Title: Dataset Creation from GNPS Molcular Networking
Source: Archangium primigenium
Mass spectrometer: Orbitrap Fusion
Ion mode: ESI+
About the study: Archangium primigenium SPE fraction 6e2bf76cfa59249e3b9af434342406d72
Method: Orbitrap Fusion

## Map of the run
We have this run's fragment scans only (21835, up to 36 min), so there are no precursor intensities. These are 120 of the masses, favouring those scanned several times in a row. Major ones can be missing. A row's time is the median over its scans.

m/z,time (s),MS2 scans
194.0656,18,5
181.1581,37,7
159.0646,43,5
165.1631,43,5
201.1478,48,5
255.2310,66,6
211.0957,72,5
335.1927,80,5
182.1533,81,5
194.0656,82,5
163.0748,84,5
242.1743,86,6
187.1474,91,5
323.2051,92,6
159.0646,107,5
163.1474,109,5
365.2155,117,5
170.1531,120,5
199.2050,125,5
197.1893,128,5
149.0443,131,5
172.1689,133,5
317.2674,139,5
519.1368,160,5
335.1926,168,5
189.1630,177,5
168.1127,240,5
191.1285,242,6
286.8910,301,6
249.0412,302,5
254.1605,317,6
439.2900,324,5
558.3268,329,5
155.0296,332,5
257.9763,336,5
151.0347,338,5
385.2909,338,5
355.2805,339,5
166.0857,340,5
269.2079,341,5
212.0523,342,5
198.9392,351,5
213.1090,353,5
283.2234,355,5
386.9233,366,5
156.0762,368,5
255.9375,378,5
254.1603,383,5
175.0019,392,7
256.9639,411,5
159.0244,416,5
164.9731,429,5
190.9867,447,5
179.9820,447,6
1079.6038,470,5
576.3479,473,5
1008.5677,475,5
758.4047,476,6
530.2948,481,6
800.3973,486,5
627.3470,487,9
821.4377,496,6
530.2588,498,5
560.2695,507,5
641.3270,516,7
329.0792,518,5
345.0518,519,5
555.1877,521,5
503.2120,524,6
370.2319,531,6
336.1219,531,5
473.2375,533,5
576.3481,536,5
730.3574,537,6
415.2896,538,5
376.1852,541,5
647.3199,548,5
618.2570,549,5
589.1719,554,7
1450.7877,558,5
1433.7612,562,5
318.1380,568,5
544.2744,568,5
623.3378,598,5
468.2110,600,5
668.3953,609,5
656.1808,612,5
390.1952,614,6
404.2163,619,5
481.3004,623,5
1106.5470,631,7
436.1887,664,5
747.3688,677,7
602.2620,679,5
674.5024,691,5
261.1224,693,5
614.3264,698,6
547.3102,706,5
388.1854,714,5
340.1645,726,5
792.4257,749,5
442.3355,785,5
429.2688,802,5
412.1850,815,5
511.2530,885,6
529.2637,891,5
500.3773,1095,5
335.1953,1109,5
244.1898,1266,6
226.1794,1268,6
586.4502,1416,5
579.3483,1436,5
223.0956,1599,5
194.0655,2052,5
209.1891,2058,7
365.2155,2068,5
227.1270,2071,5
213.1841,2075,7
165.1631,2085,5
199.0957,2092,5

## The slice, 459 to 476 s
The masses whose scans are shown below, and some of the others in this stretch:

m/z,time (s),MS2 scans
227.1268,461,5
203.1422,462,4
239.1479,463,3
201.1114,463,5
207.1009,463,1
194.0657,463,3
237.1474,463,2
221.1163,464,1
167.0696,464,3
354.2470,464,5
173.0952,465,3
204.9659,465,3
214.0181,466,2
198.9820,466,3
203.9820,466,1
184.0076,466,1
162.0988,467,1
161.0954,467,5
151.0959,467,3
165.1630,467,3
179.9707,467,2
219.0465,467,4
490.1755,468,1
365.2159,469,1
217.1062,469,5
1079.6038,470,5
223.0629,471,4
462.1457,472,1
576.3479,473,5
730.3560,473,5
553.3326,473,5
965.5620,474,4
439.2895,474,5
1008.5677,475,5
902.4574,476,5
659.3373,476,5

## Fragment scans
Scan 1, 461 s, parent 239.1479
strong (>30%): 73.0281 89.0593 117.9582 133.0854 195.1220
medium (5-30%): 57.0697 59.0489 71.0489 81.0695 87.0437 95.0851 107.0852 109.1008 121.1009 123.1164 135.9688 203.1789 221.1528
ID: Tentatively pentaethylene glycol, OCCOCCOCCOCCOCCO or a related isomer (C10H22O6, [M+H]+). Confidence 0.55. Class: Organooxygen compounds.
Candidates for C10H22O6 [M+H]+, with the chance of each:
pentaethylene glycol, OCCOCCOCCOCCOCCO, p=42%
not listed, p=58%
Peak formulas, by exact mass:
195.1220 = C8H19O5+ (loss of C2H4O)
133.0854 = C6H13O3+
123.1164 = C9H15+
121.1009 = C9H13+
109.1008 = C8H13+
107.0852 = C8H11+
95.0851 = C7H11+
89.0593 = C4H9O2+
87.0437 = C4H7O2+
81.0695 = C6H9+
73.0281 = C3H5O2+
71.0489 = C4H7O+
59.0489 = C3H7O+
57.0697 = C4H9+

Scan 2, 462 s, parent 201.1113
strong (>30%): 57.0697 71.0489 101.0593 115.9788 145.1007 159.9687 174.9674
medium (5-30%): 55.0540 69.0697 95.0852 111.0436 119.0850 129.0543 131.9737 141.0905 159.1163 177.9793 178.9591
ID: Ion formula C10H17O4+; adduct and structure open.

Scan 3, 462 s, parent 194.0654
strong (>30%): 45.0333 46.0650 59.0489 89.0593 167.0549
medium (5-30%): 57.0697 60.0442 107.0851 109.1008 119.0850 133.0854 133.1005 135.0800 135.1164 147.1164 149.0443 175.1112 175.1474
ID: Probably not a sample metabolite as such: magnesium adduct ion, MgC8H12NO3+. Confidence 0.85.

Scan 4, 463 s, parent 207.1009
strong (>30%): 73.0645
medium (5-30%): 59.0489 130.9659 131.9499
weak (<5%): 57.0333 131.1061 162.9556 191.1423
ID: Ion formula C12H15O3+; adduct and structure open. Confidence 0.99.
Peak formulas, by exact mass:
73.0645 = C4H9O+
59.0489 = C3H7O+
57.0333 = C3H5O+

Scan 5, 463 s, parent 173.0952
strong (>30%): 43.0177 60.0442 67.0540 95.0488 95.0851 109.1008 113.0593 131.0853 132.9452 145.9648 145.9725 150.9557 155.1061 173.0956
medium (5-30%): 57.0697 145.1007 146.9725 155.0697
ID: Ion formula probably C12H13O+.

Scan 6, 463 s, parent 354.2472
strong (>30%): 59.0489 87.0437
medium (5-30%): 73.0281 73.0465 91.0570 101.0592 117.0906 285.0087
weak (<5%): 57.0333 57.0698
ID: Ion formula probably C16H36NO7+. Confidence 0.83.
Peak formulas, by exact mass:
117.0906 = C6H13O2+
101.0592 = C5H9O2+
87.0437 = C4H7O2+
73.0281 = C3H5O2+
59.0489 = C3H7O+
57.0698 = C4H9+

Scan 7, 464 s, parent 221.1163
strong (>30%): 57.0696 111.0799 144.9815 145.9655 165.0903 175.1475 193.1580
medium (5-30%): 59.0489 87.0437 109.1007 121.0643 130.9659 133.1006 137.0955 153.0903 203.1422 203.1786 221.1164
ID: C13H17O3+; most likely C13H16O3 as [M+H]+. No structure assigned. Confidence 0.82.
Peak formulas, by exact mass:
221.1164 = C13H17O3+ (precursor)
165.0903 = C10H13O2+ (loss of C3H4O)
153.0903 = C9H13O2+ (loss of C4H4O)
137.0955 = C9H13O+ (loss of C4H4O2)
133.1006 = C10H13+ (loss of C3H4O3)
121.0643 = C8H9O+
111.0799 = C7H11O+
109.1007 = C8H13+
87.0437 = C4H7O2+
59.0489 = C3H7O+
57.0696 = C4H9+

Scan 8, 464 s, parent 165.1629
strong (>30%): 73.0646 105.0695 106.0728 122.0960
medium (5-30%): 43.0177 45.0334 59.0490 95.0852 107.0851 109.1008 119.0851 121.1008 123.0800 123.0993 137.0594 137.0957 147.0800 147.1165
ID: Ion formula probably C12H21+. Some main peaks are unassigned, so the spectrum may be mixed.

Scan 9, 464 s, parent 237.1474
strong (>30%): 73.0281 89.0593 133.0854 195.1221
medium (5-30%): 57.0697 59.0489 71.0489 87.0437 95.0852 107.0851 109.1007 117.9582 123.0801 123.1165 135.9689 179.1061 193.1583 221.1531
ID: C14H21O3+; most likely C14H20O3 as [M+H]+. No structure assigned. Confidence 0.89.
Peak formulas, by exact mass:
193.1583 = C13H21O+ (loss of CO2)
179.1061 = C11H15O2+ (loss of C3H6O)
123.1165 = C9H15+
123.0801 = C8H11O+
109.1007 = C8H13+
107.0851 = C8H11+
95.0852 = C7H11+
87.0437 = C4H7O2+
73.0281 = C3H5O2+
71.0489 = C4H7O+
59.0489 = C3H7O+
57.0697 = C4H9+

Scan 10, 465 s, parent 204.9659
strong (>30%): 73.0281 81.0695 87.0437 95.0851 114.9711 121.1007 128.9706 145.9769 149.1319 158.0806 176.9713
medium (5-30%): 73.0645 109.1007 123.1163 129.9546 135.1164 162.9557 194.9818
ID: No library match. No confident formula. Mass differences fit CO to 176.9713, C2H2O to 162.9557.

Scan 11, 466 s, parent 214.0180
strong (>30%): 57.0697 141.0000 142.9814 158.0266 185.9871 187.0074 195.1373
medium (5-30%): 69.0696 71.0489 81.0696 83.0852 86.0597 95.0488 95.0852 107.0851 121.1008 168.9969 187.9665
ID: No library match. No confident formula. Mass differences fit HCN to 187.0074, C2H4 to 185.9871, CH3NO to 168.9969. By mass alone: 95.0488 C6H7O+, 71.0489 C4H7O+.

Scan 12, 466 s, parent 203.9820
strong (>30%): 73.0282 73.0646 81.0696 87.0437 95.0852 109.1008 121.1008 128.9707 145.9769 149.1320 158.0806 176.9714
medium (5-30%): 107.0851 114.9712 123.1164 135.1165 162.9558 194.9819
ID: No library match. No confident formula. Mass differences fit HCN to 176.9714.

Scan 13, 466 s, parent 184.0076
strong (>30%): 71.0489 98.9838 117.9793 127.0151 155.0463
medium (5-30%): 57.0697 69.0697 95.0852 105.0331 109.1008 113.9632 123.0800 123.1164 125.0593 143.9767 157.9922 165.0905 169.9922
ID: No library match. No confident formula.

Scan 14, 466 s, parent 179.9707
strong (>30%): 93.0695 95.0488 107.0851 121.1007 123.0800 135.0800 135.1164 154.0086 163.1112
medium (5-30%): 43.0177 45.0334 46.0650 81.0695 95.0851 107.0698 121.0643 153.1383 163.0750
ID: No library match. No confident formula. By mass alone: 43.0177 C2H3O+.

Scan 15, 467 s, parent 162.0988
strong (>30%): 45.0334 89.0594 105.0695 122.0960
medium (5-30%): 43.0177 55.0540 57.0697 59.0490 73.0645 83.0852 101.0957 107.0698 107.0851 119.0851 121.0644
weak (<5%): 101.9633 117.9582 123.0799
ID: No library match. No confident formula. By mass alone: 107.0698 C4H11O3+, 89.0594 C4H9O2+, 83.0852 C6H11+, 57.0697 C4H9+, 55.0540 C4H7+. Often a marker: 89.0594 (polyethylene glycol unit); isomers are possible.

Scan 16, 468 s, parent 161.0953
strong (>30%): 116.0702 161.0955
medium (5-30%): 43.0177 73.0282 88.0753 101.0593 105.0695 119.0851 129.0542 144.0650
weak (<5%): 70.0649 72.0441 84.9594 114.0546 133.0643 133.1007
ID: Ion formula probably C11H13O+. This spectrum alone may not be enough to confirm it. Some main peaks are unassigned, so the spectrum may be mixed.

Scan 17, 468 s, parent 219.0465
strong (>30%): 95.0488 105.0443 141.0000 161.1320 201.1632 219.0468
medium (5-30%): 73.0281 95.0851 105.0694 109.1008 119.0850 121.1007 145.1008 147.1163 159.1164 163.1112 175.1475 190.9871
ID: Diphenylsulfone, O=S(=O)(c1ccccc1)c1ccccc1; C12H10O2S, [M+H]+. No standard was run.

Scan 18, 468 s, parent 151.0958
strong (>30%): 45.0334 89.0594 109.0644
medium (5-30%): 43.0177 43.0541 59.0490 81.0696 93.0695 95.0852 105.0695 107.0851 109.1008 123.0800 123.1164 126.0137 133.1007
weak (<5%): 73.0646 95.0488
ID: C6H15O4+; most likely C6H14O4 as [M+H]+. No structure assigned.

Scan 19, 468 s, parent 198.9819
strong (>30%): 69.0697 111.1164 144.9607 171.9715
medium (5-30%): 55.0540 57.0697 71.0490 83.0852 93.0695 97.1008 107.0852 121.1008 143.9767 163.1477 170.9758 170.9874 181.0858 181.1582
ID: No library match. No confident formula. Mass differences fit HCN to 171.9715, CO to 170.9874.

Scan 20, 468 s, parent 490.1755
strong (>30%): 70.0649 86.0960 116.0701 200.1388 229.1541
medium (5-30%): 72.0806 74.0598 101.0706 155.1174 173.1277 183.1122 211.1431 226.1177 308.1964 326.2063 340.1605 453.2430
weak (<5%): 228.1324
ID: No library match. No confident formula. By mass alone: 173.1277 C8H17N2O2+, 155.1174 C8H15N2O+, 116.0701 C5H10NO2+, 101.0706 C4H9N2O+, 86.0960 C5H12N+, 74.0598 C3H8NO+, 72.0806 C4H10N+, 70.0649 C4H8N+. Often a marker: 86.0960 (leucine or isoleucine immonium), 70.0649 (proline immonium); isomers are possible.

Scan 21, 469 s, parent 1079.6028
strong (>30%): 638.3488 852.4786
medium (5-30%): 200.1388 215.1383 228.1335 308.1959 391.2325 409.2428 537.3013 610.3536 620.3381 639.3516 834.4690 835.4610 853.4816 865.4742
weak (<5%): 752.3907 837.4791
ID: Tentatively CCC(C)C(NC(=O)C(N)CC(N)=O)C(=O)N1CCCC1C(=O)N1CCCC1C(=O)NC(CC(C)C)C(=O)NC(C(=O)NC(CCC(N)=O)C(=O)NC(C(=O)N1CCCC1C(=O)NC(C(=O)O)C(C)C)C(C)O)C(C)O or a related isomer (C49H82N12O15, [M+H]+). Confidence 0.51. Class: Polypeptides.
Candidates for C49H82N12O15 [M+H]+, with the chance of each:
CCC(C)C(NC(=O)C(N)CC(N)=O)C(=O)N1CCCC1C(=O)N1CCCC1C(=O)NC(CC(C)C)C(=O)NC(C(=O)NC(CCC(N)=O)C(=O)NC(C(=O)N1CCCC1C(=O)NC(C(=O)O)C(C)C)C(C)O)C(C)O, p=23%
not listed, p=77%
Peak formulas, by exact mass:
865.4742 = C39H65N10O12+
852.4786 = C39H66N9O12+
391.2325 = C20H31N4O4+
308.1959 = C16H26N3O3+
228.1335 = C10H18N3O3+
215.1383 = C10H19N2O3+
200.1388 = C9H18N3O2+

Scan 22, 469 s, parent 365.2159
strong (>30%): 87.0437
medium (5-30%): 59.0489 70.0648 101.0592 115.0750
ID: Ion formula probably C17H33O8+. This ion alone may not settle the call. Confidence 0.72.
Peak formulas, by exact mass:
115.0750 = C6H11O2+
101.0592 = C5H9O2+
87.0437 = C4H7O2+
59.0489 = C3H7O+

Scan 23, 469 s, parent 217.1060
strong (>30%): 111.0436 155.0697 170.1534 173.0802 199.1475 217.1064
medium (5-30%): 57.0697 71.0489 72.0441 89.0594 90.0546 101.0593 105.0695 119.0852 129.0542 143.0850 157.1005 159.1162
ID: C10H17O5+; most likely C10H16O5 as [M+H]+. No structure assigned. Confidence 0.78.
Candidates for C10H16O5 [M+H]+, with the chance of each:
Lactone G (AA-DEG), O=C1CCCCC(=O)OCCOCCO1, p=21%
not listed, p=79%
Peak formulas, by exact mass:
217.1064 = C10H17O5+ (precursor)
173.0802 = C8H13O4+ (loss of C2H4O)
155.0697 = C8H11O3+ (loss of C2H6O2)
129.0542 = C6H9O3+ (loss of C4H8O2)
119.0852 = C9H11+
111.0436 = C6H7O2+
105.0695 = C8H9+
101.0593 = C5H9O2+
89.0594 = C4H9O2+
71.0489 = C4H7O+
57.0697 = C4H9+

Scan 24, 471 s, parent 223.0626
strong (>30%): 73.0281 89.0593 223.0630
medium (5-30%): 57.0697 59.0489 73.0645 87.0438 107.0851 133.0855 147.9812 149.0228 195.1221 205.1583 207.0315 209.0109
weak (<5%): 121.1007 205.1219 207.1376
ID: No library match. No confident formula. By mass alone: 133.0855 C6H13O3+, 107.0851 C8H11+, 89.0593 C4H9O2+, 87.0438 C4H7O2+, 73.0645 C4H9O+, 73.0281 C3H5O2+, 59.0489 C3H7O+, 57.0697 C4H9+. Often a marker: 133.0855 (polyethylene glycol unit), 89.0593 (polyethylene glycol unit); isomers are possible.

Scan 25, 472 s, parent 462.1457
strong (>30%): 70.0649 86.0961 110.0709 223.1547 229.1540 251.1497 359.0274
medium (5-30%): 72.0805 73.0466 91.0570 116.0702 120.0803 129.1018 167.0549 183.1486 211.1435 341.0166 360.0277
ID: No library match. No confident formula. By mass alone: 129.1018 C6H13N2O+, 120.0803 C8H10N+, 116.0702 C5H10NO2+, 110.0709 C5H8N3+, 86.0961 C5H12N+, 72.0805 C4H10N+, 70.0649 C4H8N+. Often a marker: 110.0709 (histidine immonium), 86.0961 (leucine or isoleucine immonium), 70.0649 (proline immonium); isomers are possible.

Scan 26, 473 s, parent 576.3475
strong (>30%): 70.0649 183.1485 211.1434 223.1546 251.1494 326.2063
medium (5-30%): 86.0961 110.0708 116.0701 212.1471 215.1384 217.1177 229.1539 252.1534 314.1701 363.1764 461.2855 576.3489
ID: C28H46N7O6+; most likely C28H45N7O6 as [M+H]+. No structure assigned. Confidence 0.97. Class: Polypeptides.
Peak formulas, by exact mass:
576.3489 = C28H46N7O6+ (precursor)
461.2855 = C23H37N6O4+
363.1764 = C16H23N6O4+
326.2063 = C16H28N3O4+
314.1701 = C14H24N3O5+
251.1494 = C12H19N4O2+
229.1539 = C11H21N2O3+
223.1546 = C11H19N4O+
217.1177 = C9H17N2O4+
215.1384 = C10H19N2O3+
211.1434 = C11H19N2O2+
183.1485 = C10H19N2O+
116.0701 = C5H10NO2+
110.0708 = C5H8N3+
86.0961 = C5H12N+
70.0649 = C4H8N+

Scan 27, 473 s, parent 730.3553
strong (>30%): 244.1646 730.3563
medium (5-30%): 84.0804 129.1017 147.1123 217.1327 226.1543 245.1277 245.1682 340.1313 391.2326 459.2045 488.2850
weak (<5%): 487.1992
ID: C35H52N7O8S+; most likely C35H51N7O8S as [M+H]+. No structure assigned. Confidence 0.96.
Candidates for C35H51N7O8S [M+H]+, with the chance of each:
CSCCC(NC(=O)C1CCC(=O)N1)C(=O)N1CCCC1C(=O)NC(Cc1ccccc1)C(=O)N1CCCC1C(=O)NC(CCCCN)C(=O)O (in silico), p=23%
not listed, p=77%
Peak formulas, by exact mass:
730.3563 = C35H52N7O8S+ (precursor)
459.2045 = C23H31N4O4S+
391.2326 = C20H31N4O4+
245.1277 = C14H17N2O2+
244.1646 = C11H22N3O3+
226.1543 = C11H20N3O2+
217.1327 = C13H17N2O+
147.1123 = C6H15N2O2+
129.1017 = C6H13N2O+
84.0804 = C5H10N+

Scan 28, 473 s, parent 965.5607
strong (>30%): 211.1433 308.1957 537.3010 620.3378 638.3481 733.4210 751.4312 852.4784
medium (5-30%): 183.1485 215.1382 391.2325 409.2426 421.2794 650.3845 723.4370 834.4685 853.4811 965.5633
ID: C45H77N10O13+; most likely C45H76N10O13 as [M+H]+. No structure assigned. Confidence 0.86. Class: Polypeptides.
Candidates for C45H76N10O13 [M+H]+, with the chance of each:
CCC(C)C(N)C(=O)N1CCCC1C(=O)N1CCCC1C(=O)NC(CC(C)C)C(=O)NC(C(=O)NC(CCC(N)=O)C(=O)NC(C(=O)N1CCCC1C(=O)NC(C(=O)O)C(C)C)C(C)O)C(C)O, p=44%
not listed, p=56%
Peak formulas, by exact mass:
965.5633 = C45H77N10O13+ (precursor)
852.4784 = C39H66N9O12+
834.4685 = C39H64N9O11+
751.4312 = C35H59N8O10+
421.2794 = C22H37N4O4+
391.2325 = C20H31N4O4+
308.1957 = C16H26N3O3+
215.1382 = C10H19N2O3+
211.1433 = C11H19N2O2+
183.1485 = C10H19N2O+

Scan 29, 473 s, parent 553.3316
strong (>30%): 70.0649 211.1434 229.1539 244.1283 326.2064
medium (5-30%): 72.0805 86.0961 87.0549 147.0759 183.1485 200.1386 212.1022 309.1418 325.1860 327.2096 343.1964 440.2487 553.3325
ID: C26H45N6O7+; most likely C26H44N6O7 as [M+H]+. No structure assigned. Confidence 0.87.
Peak formulas, by exact mass:
553.3325 = C26H45N6O7+ (precursor)
440.2487 = C20H34N5O6+
343.1964 = C15H27N4O5+
326.2064 = C16H28N3O4+
325.1860 = C15H25N4O4+
244.1283 = C10H18N3O4+
229.1539 = C11H21N2O3+
212.1022 = C9H14N3O3+
211.1434 = C11H19N2O2+
200.1386 = C9H18N3O2+
183.1485 = C10H19N2O+
147.0759 = C5H11N2O3+
87.0549 = C3H7N2O+
86.0961 = C5H12N+
72.0805 = C4H10N+
70.0649 = C4H8N+

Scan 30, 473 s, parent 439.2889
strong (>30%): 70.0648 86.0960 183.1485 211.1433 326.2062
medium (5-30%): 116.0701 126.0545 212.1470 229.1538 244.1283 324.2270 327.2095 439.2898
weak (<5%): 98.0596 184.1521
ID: C22H39N4O5+; most likely C22H38N4O5 as [M+H]+. No structure assigned. Confidence 0.97. Class: Polypeptides.
Candidates for C22H38N4O5 [M+H]+, with the chance of each:
CC(C)CC(N)C(=O)N1CCCC1C(=O)N1CCCC1C(=O)NC(CC(C)C)C(=O)O, p=4%
CCC(C)C(NC(=O)C1CCCN1C(=O)C1CCCN1C(=O)C(N)CC(C)C)C(=O)O (in silico), p=4%
CCC(C)C(N)C(=O)N1CCCC1C(=O)N1CCCC1C(=O)NC(C(=O)O)C(C)CC (in silico), p=3%
CCC(C)C(N)C(=O)N1CCCC1C(=O)N1CCCC1C(=O)NC(CC(C)C)C(=O)O (in silico), p=3%
not listed, p=86%
Peak formulas, by exact mass:
439.2898 = C22H39N4O5+ (precursor)
326.2062 = C16H28N3O4+
324.2270 = C17H30N3O3+
244.1283 = C10H18N3O4+
229.1538 = C11H21N2O3+
211.1433 = C11H19N2O2+
183.1485 = C10H19N2O+
126.0545 = C6H8NO2+
116.0701 = C5H10NO2+
86.0960 = C5H12N+
70.0648 = C4H8N+

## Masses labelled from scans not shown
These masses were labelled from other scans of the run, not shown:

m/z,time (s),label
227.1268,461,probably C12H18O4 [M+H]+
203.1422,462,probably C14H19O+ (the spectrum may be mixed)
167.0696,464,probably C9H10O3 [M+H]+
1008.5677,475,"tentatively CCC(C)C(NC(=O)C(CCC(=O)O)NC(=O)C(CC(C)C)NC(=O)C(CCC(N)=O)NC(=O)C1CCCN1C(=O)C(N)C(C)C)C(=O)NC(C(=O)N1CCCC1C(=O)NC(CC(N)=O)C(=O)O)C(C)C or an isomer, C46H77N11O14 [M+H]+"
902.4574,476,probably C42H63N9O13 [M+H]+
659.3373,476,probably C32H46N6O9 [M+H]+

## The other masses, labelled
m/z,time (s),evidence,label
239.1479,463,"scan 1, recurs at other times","tentatively pentaethylene glycol or an isomer, C10H22O6 [M+H]+, usually a lab contaminant (perhaps background, or a peak's tail)"
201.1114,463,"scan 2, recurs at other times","probably C10H17O4+ (perhaps background, or a peak's tail)"
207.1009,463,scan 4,C12H15O3+
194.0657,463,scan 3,probably a magnesium adduct ion
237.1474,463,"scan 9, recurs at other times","probably C14H20O3 [M+H]+ (perhaps background, or a peak's tail)"
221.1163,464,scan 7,probably C13H16O3 [M+H]+
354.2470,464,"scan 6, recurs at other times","tentatively C16H36NO7+ (perhaps background, or a peak's tail)"
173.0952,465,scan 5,tentatively C12H13O+
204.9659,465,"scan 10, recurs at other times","no label (perhaps background, or a peak's tail)"
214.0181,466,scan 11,no label
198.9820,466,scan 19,no label
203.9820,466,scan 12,no label
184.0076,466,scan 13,no label
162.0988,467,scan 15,no label
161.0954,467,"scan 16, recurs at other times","tentatively C11H13O+ (the spectrum may be mixed) (perhaps background, or a peak's tail)"
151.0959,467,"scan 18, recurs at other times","probably C6H14O4 [M+H]+ (perhaps background, or a peak's tail)"
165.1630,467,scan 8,tentatively C12H21+ (the spectrum may be mixed)
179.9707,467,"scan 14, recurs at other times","no label (perhaps background, or a peak's tail)"
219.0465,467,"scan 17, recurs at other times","likely Diphenylsulfone, C12H10O2S [M+H]+, usually a lab contaminant (perhaps background, or a peak's tail)"
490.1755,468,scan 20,no label
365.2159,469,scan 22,tentatively C17H33O8+
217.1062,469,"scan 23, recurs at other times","probably C10H16O5 [M+H]+ (perhaps background, or a peak's tail)"
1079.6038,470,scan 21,"tentatively CCC(C)C(NC(=O)C(N)CC(N)=O)C(=O)N1CCCC1C(=O)N1CCCC1C(=O)NC(CC(C)C)C(=O)NC(C(=O)NC(CCC(N)=O)C(=O)NC(C(=O)N1CCCC1C(=O)NC(C(=O)O)C(C)C)C(C)O)C(C)O or an isomer, C49H82N12O15 [M+H]+"
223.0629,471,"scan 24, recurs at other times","no label (perhaps background, or a peak's tail)"
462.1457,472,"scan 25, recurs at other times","no label (perhaps background, or a peak's tail)"
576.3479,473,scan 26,probably C28H45N7O6 [M+H]+
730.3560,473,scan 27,probably C35H51N7O8S [M+H]+
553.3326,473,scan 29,probably C26H44N6O7 [M+H]+
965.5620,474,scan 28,probably C45H76N10O13 [M+H]+
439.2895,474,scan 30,probably C22H38N4O5 [M+H]+